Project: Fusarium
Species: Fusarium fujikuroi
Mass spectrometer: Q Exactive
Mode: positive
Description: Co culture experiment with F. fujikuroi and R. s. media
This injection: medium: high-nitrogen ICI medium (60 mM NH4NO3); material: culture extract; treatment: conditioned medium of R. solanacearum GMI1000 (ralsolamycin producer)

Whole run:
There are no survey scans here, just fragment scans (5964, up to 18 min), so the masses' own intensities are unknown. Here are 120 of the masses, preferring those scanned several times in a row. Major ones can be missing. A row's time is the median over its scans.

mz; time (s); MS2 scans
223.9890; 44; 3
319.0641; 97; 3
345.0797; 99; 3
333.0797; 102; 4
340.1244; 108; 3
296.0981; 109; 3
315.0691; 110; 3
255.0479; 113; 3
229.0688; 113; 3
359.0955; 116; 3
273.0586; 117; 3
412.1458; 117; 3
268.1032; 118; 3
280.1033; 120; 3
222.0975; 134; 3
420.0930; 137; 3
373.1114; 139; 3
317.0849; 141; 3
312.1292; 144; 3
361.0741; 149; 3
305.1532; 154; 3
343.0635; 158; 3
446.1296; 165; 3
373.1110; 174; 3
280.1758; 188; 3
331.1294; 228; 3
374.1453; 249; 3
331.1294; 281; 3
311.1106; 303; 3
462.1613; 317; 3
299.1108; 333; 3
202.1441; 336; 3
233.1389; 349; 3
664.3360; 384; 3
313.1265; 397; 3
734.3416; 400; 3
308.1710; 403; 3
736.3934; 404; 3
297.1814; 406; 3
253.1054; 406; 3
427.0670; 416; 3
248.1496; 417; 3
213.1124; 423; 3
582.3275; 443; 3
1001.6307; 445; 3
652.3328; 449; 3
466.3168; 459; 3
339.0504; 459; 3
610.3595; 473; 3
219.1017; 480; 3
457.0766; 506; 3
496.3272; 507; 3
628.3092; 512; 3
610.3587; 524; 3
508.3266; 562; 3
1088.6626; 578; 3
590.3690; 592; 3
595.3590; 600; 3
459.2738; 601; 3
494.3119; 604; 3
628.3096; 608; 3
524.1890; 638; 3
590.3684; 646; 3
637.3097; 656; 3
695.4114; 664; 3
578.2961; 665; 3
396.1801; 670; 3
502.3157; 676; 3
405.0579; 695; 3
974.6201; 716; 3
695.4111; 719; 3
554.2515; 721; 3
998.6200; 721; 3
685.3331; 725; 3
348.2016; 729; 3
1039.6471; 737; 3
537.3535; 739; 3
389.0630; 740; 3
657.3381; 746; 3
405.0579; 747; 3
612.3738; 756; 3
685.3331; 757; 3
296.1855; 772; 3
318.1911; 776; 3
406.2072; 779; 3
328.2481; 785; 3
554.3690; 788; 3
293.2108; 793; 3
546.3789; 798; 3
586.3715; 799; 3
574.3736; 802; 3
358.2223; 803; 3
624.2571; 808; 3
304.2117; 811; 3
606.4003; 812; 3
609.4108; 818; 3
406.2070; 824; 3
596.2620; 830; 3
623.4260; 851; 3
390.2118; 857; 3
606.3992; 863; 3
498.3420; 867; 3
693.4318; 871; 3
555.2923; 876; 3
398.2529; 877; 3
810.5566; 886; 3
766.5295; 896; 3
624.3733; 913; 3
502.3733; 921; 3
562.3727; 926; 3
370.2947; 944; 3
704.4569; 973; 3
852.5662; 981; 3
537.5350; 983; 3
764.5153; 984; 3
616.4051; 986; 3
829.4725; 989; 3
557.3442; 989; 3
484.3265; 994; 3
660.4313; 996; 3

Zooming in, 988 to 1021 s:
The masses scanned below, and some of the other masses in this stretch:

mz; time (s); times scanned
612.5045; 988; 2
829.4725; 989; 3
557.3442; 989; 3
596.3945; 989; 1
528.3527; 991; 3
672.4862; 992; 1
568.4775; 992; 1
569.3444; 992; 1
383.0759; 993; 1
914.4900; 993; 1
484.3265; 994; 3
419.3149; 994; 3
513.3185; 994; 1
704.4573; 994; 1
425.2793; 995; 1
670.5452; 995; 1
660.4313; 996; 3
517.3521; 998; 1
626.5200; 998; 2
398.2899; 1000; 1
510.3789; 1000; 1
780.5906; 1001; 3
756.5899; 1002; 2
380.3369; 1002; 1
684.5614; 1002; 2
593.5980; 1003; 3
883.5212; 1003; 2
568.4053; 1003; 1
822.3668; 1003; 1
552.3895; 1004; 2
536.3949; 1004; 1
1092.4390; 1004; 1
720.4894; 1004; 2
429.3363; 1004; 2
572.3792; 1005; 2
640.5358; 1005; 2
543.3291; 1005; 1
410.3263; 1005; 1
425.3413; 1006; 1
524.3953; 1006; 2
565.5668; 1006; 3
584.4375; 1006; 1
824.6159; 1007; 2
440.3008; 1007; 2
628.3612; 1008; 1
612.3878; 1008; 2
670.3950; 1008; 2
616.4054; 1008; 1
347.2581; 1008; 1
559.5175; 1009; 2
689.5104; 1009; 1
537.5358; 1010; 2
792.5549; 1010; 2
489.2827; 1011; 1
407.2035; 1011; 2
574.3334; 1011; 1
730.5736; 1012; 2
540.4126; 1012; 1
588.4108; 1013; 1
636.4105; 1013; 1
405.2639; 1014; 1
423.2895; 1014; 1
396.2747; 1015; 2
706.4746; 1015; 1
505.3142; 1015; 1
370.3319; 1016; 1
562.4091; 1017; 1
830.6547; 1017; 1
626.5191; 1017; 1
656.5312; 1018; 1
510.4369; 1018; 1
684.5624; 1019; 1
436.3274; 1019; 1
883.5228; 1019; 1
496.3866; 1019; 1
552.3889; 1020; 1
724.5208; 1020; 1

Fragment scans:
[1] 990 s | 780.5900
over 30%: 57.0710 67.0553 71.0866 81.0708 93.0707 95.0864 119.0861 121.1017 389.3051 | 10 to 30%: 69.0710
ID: The ion is C45H83NO7P+. Likely class: Glycerophospholipids.
Fragment ions: 57.0710: C4H9+; 67.0553: C5H7+; 69.0710: C5H9+; 71.0866: C5H11+; 81.0708: C6H9+; 93.0707: C7H9+; 95.0864: C7H11+; 119.0861: C9H11+; 121.1017: C9H13+; 389.3051: C25H41O3+

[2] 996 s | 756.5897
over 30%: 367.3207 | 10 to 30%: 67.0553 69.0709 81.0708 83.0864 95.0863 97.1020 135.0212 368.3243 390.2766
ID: C43H83NO7P+; most likely C43H82NO7P as [M+H]+. No structure assigned. Likely class: Glycerophospholipids.
Fragment ions: 67.0553: C5H7+; 69.0709: C5H9+; 81.0708: C6H9+; 83.0864: C6H11+; 95.0863: C7H11+; 97.1020: C7H13+; 135.0212: C4H8O3P+; 367.3207: C23H43O3+; 390.2766: C20H41NO4P+

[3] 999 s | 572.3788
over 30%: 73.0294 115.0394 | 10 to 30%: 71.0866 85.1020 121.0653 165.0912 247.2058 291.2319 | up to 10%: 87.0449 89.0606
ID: C30H54NO9+; most likely C30H50O9 as [M+NH4]+. No structure assigned.
Fragment ions: 71.0866: C5H11+; 73.0294: C3H5O2+; 85.1020: C6H13+; 87.0449: C4H7O2+; 89.0606: C4H9O2+; 115.0394: C5H7O3+; 121.0653: C8H9O+; 165.0912: C10H13O2+; 247.2058: C17H27O+; 291.2319: C19H31O2+

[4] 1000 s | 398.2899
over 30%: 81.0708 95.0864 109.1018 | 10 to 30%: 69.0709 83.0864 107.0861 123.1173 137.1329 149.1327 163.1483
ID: C22H40NO5+; most likely C22H36O5 as [M+NH4]+. No structure assigned.
Fragment ions: 69.0709: C5H9+; 81.0708: C6H9+; 83.0864: C6H11+; 95.0864: C7H11+; 107.0861: C8H11+; 109.1018: C8H13+; 123.1173: C9H15+; 137.1329: C10H17+; 149.1327: C11H17+; 163.1483: C12H19+

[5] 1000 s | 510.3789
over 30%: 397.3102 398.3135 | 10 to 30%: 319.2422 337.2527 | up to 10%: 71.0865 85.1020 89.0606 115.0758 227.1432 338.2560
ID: C29H52NO6+; most likely C29H48O6 as [M+NH4]+. No structure assigned. Likely class: Steroids and steroid derivatives.
Fragment ions: 71.0865: C5H11+; 85.1020: C6H13+; 115.0758: C6H11O2+; 227.1432: C16H19O+; 397.3102: C27H41O2+

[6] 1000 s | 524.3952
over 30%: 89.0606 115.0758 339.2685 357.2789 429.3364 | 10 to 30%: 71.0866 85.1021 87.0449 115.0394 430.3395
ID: C30H54NO6+; most likely C30H50O6 as [M+NH4]+. No structure assigned. Likely class: Steroids and steroid derivatives.
Fragment ions: 71.0866: C5H11+; 85.1021: C6H13+; 87.0449: C4H7O2+; 115.0394: C5H7O3+; 115.0758: C6H11O2+; 429.3364: C28H45O3+

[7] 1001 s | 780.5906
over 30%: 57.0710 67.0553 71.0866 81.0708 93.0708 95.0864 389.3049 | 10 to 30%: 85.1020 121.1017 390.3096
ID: The ion is C45H83NO7P+.
Fragment ions: 57.0710: C4H9+; 67.0553: C5H7+; 71.0866: C5H11+; 81.0708: C6H9+; 85.1020: C6H13+; 93.0708: C7H9+; 95.0864: C7H11+; 121.1017: C9H13+; 389.3049: C25H41O3+

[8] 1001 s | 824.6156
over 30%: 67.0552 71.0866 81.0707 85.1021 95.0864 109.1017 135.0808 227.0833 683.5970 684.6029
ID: The ion is C47H87NO8P+. Likely class: Glycerophospholipids.
Fragment ions: 67.0552: C5H7+; 71.0866: C5H11+; 81.0707: C6H9+; 85.1021: C6H13+; 95.0864: C7H11+; 109.1017: C8H13+; 135.0808: C9H11O+; 227.0833: C11H16O3P+; 683.5970: C45H79O4+

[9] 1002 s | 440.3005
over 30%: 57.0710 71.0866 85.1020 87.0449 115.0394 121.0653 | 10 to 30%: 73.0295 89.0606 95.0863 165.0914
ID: C24H42NO6+; most likely C24H38O6 as [M+NH4]+. No structure assigned.
Fragment ions: 57.0710: C4H9+; 71.0866: C5H11+; 73.0295: C3H5O2+; 85.1020: C6H13+; 87.0449: C4H7O2+; 95.0863: C7H11+; 115.0394: C5H7O3+; 121.0653: C8H9O+; 165.0914: C10H13O2+

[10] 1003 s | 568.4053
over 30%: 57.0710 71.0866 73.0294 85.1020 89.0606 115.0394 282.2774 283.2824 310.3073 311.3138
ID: Best ion formula, uncertain: C28H58NO10+.
Fragment ions: 57.0710: C4H9+; 71.0866: C5H11+; 73.0294: C3H5O2+; 85.1020: C6H13+; 89.0606: C4H9O2+; 115.0394: C5H7O3+

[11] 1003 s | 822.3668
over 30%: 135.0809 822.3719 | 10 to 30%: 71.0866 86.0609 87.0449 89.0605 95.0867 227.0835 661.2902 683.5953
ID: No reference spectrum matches. Formula: undetermined. Low-mass fragments fit 135.0809 C9H11O+, 89.0605 C4H9O2+, 87.0449 C4H7O2+, 86.0609 C4H8NO+. Possible markers: 89.0605 (polyethylene glycol unit).

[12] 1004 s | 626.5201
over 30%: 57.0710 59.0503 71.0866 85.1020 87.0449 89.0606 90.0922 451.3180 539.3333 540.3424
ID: The ion is C33H72NO9+. Likely class: Organooxygen compounds.
Fragment ions: 57.0710: C4H9+; 59.0503: C3H7O+; 71.0866: C5H11+; 85.1020: C6H13+; 87.0449: C4H7O2+

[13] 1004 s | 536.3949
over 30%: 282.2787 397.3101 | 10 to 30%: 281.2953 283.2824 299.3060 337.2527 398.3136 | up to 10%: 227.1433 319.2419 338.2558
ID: The ion is C31H54NO6+. This scan alone may not settle the call. Much of the strong signal is not assigned to this ion.

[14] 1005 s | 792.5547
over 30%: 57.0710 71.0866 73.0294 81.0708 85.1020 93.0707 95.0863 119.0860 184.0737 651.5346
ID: The ion is C45H79NO8P+. Likely class: Glycerophospholipids.
Fragment ions: 57.0710: C4H9+; 71.0866: C5H11+; 73.0294: C3H5O2+; 81.0708: C6H9+; 85.1020: C6H13+; 93.0707: C7H9+; 95.0863: C7H11+; 119.0860: C9H11+; 184.0737: C5H15NO4P+

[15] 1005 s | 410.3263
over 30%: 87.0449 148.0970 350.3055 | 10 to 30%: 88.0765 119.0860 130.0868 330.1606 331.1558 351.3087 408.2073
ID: C24H44NO4+; most likely C24H43NO4 as [M+H]+. No structure assigned. Likely class: Fatty Acyls.
Fragment ions: 87.0449: C4H7O2+; 88.0765: C4H10NO+; 119.0860: C9H11+; 130.0868: C6H12NO2+; 148.0970: C6H14NO3+; 350.3055: C22H40NO2+
Possible structures for C24H43NO4 [M+H]+ (probability): CCCCCC=CCC=CCCCCCCCC(=O)N(CCO)CCOC(C)=O (in silico) (16%); other (84%)

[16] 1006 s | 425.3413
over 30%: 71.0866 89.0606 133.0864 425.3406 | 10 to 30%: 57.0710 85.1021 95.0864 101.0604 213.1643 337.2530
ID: The ion is C29H45O2+. Another ion of the same compound would help confirm this.
Fragment ions: 57.0710: C4H9+; 71.0866: C5H11+; 85.1021: C6H13+; 95.0864: C7H11+; 101.0604: C5H9O2+; 213.1643: C16H21+; 337.2530: C24H33O+; 425.3406: precursor

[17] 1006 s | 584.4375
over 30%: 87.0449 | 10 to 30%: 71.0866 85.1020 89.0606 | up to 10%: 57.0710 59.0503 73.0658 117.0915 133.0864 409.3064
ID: C29H62NO10+; most likely C29H58O10 as [M+NH4]+. No structure assigned.
Fragment ions: 57.0710: C4H9+; 59.0503: C3H7O+; 71.0866: C5H11+; 73.0658: C4H9O+; 85.1020: C6H13+; 87.0449: C4H7O2+; 89.0606: C4H9O2+; 117.0915: C6H13O2+; 133.0864: C6H13O3+
Possible structures for C29H58O10 [M+NH4]+ (probability): CCCCCCCCCCCOCCOCCOCCOCCOCCOCCOCCOCCC(=O)OC (in silico) (9%); CCCCCCCCCCCOCCOCCOCCOCCOCCOCCOCCOCCOC(C)=O (in silico) (6%); other (85%)

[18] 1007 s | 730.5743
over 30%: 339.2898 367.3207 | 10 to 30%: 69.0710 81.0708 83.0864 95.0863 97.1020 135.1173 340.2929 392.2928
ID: The ion is C41H81NO7P+. Likely class: Glycerophospholipids.
Fragment ions: 69.0710: C5H9+; 81.0708: C6H9+; 83.0864: C6H11+; 95.0863: C7H11+; 97.1020: C7H13+; 135.1173: C10H15+; 339.2898: C21H39O3+; 367.3207: C23H43O3+; 392.2928: C20H43NO4P+

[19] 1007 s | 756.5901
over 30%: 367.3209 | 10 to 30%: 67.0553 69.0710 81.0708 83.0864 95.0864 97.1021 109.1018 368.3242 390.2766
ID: C43H83NO7P+; most likely C43H82NO7P as [M+H]+. No structure assigned. Likely class: Glycerophospholipids.
Fragment ions: 67.0553: C5H7+; 69.0710: C5H9+; 81.0708: C6H9+; 83.0864: C6H11+; 95.0864: C7H11+; 97.1021: C7H13+; 109.1018: C8H13+; 367.3209: C23H43O3+; 390.2766: C20H41NO4P+

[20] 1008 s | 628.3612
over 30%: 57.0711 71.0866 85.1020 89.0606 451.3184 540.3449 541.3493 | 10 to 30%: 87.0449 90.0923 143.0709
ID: C34H55KNO7+; most likely C34H55NO7 as [M+K]+. No structure assigned. Likely class: Steroids and steroid derivatives. Another ion of the same compound would help confirm this.
Fragment ions: 57.0711: C4H9+; 71.0866: C5H11+; 85.1020: C6H13+; 87.0449: C4H7O2+; 90.0923: C4H12NO+; 451.3184: C25H48KO4+

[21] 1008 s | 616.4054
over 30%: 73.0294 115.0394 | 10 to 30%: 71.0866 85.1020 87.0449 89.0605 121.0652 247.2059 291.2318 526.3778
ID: C32H58NO10+; most likely C32H54O10 as [M+NH4]+. No structure assigned.
Fragment ions: 71.0866: C5H11+; 73.0294: C3H5O2+; 85.1020: C6H13+; 87.0449: C4H7O2+; 89.0605: C4H9O2+; 115.0394: C5H7O3+; 121.0652: C8H9O+; 247.2059: C17H27O+; 291.2318: C19H31O2+; 526.3778: C29H52NO7+

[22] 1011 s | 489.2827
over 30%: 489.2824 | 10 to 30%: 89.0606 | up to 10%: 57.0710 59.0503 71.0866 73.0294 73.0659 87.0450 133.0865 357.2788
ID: Best ion formula, uncertain: C26H42NaO7+.
Fragment ions: 57.0710: C4H9+; 59.0503: C3H7O+; 71.0866: C5H11+; 73.0294: C3H5O2+; 73.0659: C4H9O+; 87.0450: C4H7O2+; 489.2824: precursor

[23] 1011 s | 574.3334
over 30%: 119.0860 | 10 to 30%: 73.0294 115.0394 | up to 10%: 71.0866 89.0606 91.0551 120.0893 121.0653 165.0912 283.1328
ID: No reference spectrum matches. Formula: undetermined. Low-mass fragments fit 119.0860 C9H11+, 115.0394 C5H7O3+, 91.0551 C7H7+, 89.0606 C4H9O2+.

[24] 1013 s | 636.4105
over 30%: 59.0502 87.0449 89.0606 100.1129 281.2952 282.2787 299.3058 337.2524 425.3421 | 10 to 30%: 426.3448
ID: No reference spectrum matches. Formula: undetermined. Low-mass fragments fit 100.1129 C6H14N+, 89.0606 C4H9O2+, 87.0449 C4H7O2+. Possible markers: 89.0606 (polyethylene glycol unit).

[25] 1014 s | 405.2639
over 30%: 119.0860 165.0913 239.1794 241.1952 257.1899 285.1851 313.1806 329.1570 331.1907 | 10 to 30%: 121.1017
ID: C24H37O5+; most likely C24H36O5 as [M+H]+. No structure assigned.
Fragment ions: 119.0860: C9H11+; 121.1017: C9H13+; 165.0913: C10H13O2+; 239.1794: C18H23+; 241.1952: C18H25+; 257.1899: C18H25O+; 285.1851: C19H25O2+; 331.1907: C20H27O4+

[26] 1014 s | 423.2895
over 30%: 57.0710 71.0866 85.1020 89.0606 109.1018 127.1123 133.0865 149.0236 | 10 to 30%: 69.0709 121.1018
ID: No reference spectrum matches. Formula: undetermined. Low-mass fragments fit 133.0865 C6H13O3+, 127.1123 C8H15O+, 121.1018 C9H13+, 109.1018 C8H13+, 89.0606 C4H9O2+, 85.1020 C6H13+. Possible markers: 133.0865 (polyethylene glycol unit), 89.0606 (polyethylene glycol unit).

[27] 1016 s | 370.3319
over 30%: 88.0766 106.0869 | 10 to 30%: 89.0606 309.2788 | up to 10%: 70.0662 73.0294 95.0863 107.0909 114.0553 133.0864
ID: Tentative: FA 18:1 amide of diethanolamine (C22H43NO3, [M+H]+).
Fragment ions: 70.0662: C4H8N+; 73.0294: C3H5O2+; 88.0766: C4H10NO+; 106.0869: C4H12NO2+; 309.2788: C20H37O2+

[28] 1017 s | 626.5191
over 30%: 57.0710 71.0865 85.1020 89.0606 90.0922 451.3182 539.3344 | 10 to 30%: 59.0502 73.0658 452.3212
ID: The ion is C33H72NO9+. Likely class: Organooxygen compounds.
Fragment ions: 57.0710: C4H9+; 59.0502: C3H7O+; 71.0865: C5H11+; 73.0658: C4H9O+; 85.1020: C6H13+

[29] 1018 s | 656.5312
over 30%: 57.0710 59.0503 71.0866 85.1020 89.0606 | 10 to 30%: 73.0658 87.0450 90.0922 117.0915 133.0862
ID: C34H74NO10+; most likely C34H70O10 as [M+NH4]+. No structure assigned. Likely class: Organooxygen compounds.
Fragment ions: 57.0710: C4H9+; 59.0503: C3H7O+; 71.0866: C5H11+; 73.0658: C4H9O+; 85.1020: C6H13+; 87.0450: C4H7O2+; 117.0915: C6H13O2+
Possible structures for C34H70O10 [M+NH4]+ (probability): CCCCCCCCCCCCOCC(C)OCC(C)OCC(C)OCC(C)OCCOCCOCCOCCOCCO (10%); CCCCCCCCCCCCCCCCOCCOCCOCCOCCOCCOCCOCCOCCOCCO (10%); CCCCCCCCCCCCCCOCC(C)OCC(C)OCCOCCOCCOCCOCCOCCOCCO (5%); other (75%)

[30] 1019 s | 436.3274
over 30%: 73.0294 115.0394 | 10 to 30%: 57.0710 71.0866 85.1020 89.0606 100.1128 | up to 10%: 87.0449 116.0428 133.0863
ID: C22H46NO7+; most likely C22H42O7 as [M+NH4]+. No structure assigned.
Fragment ions: 57.0710: C4H9+; 71.0866: C5H11+; 73.0294: C3H5O2+; 85.1020: C6H13+; 87.0449: C4H7O2+; 89.0606: C4H9O2+; 115.0394: C5H7O3+; 133.0863: C6H13O3+

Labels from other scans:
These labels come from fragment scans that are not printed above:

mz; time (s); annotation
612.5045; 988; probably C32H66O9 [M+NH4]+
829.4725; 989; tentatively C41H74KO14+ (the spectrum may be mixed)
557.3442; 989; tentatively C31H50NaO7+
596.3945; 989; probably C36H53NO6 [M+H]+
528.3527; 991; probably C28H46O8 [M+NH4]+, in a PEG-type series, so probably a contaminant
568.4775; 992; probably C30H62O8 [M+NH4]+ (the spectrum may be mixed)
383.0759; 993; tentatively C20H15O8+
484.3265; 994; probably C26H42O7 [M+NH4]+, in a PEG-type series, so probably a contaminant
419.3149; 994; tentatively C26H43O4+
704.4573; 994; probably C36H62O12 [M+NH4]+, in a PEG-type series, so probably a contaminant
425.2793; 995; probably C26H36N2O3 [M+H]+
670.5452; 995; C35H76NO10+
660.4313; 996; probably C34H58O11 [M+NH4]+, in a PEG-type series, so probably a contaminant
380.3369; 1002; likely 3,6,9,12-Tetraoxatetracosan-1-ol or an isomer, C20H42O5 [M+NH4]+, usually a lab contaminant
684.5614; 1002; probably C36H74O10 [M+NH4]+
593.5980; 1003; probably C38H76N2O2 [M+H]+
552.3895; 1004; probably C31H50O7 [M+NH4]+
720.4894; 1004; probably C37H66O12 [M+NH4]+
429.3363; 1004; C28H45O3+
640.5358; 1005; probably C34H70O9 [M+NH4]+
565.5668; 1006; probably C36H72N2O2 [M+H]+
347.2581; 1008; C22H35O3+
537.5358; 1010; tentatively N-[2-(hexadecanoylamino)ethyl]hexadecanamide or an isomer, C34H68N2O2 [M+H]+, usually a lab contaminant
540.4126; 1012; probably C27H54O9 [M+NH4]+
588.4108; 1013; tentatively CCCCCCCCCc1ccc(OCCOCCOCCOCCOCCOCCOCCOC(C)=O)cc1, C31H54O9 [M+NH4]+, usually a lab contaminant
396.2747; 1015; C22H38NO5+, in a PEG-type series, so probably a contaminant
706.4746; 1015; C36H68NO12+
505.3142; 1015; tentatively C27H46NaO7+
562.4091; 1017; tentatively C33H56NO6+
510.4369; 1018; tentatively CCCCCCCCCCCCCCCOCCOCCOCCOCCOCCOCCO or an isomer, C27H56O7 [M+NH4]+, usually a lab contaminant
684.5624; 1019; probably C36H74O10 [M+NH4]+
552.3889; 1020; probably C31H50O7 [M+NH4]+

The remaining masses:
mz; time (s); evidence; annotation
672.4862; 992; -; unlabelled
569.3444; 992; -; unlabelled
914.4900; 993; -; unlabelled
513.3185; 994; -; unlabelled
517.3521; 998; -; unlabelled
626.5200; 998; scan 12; C33H72NO9+
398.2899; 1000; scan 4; probably C22H36O5 [M+NH4]+
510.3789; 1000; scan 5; probably C29H48O6 [M+NH4]+
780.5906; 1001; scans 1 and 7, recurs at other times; C45H83NO7P+ (perhaps background, or a peak's tail)
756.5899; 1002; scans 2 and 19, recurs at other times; probably C43H82NO7P [M+H]+ (perhaps background, or a peak's tail)
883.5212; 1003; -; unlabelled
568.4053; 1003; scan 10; tentatively C28H58NO10+
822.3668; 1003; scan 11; unlabelled
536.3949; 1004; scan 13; probably C31H54NO6+ (the spectrum may be mixed)
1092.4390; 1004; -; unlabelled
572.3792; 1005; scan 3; probably C30H50O9 [M+NH4]+, in a PEG-type series, so probably a contaminant
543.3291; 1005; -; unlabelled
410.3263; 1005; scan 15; probably C24H43NO4 [M+H]+
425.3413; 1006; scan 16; probably C29H45O2+
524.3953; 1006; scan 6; probably C30H50O6 [M+NH4]+
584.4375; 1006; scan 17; probably C29H58O10 [M+NH4]+
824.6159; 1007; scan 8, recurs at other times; C47H87NO8P+ (perhaps background, or a peak's tail)
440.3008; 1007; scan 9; probably C24H38O6 [M+NH4]+, in a PEG-type series, so probably a contaminant
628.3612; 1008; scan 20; probably C34H55NO7 [M+K]+
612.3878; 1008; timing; probably [M+Na]+ of the molecule that gives 628.3612 (C34H55NO7)
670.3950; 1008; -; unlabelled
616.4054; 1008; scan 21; probably C32H54O10 [M+NH4]+, in a PEG-type series, so probably a contaminant
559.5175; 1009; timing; probably [M+Na]+ of the molecule that gives 537.5358 (tentatively N-[2-(hexadecanoylamino)ethyl]hexadecanamide or an isomer), usually a lab contaminant
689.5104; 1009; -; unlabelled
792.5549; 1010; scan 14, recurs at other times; C45H79NO8P+ (perhaps background, or a peak's tail)
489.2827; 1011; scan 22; tentatively C26H42NaO7+
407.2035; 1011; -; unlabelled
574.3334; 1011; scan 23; unlabelled
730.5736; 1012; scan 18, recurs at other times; C41H81NO7P+ (perhaps background, or a peak's tail)
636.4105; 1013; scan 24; unlabelled
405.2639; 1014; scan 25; probably C24H36O5 [M+H]+
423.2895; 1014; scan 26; unlabelled
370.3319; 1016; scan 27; tentatively FA 18:1 amide of diethanolamine or an isomer, C22H43NO3 [M+H]+, usually a lab contaminant
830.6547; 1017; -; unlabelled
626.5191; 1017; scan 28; C33H72NO9+
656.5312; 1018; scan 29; probably C34H70O10 [M+NH4]+
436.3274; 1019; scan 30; probably C22H42O7 [M+NH4]+
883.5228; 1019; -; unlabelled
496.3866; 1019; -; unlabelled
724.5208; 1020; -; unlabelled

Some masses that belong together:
- At 1008 s, 2 masses probably come from one molecule, C34H55NO7: 628.3612 [M+K]+ and 612.3878 [M+Na]+.
- At 1010 s, 2 masses probably come from one molecule, tentatively N-[2-(hexadecanoylamino)ethyl]hexadecanamide or an isomer (C34H68N2O2), usually a lab contaminant: 537.5358 [M+H]+ and 559.5175 [M+Na]+.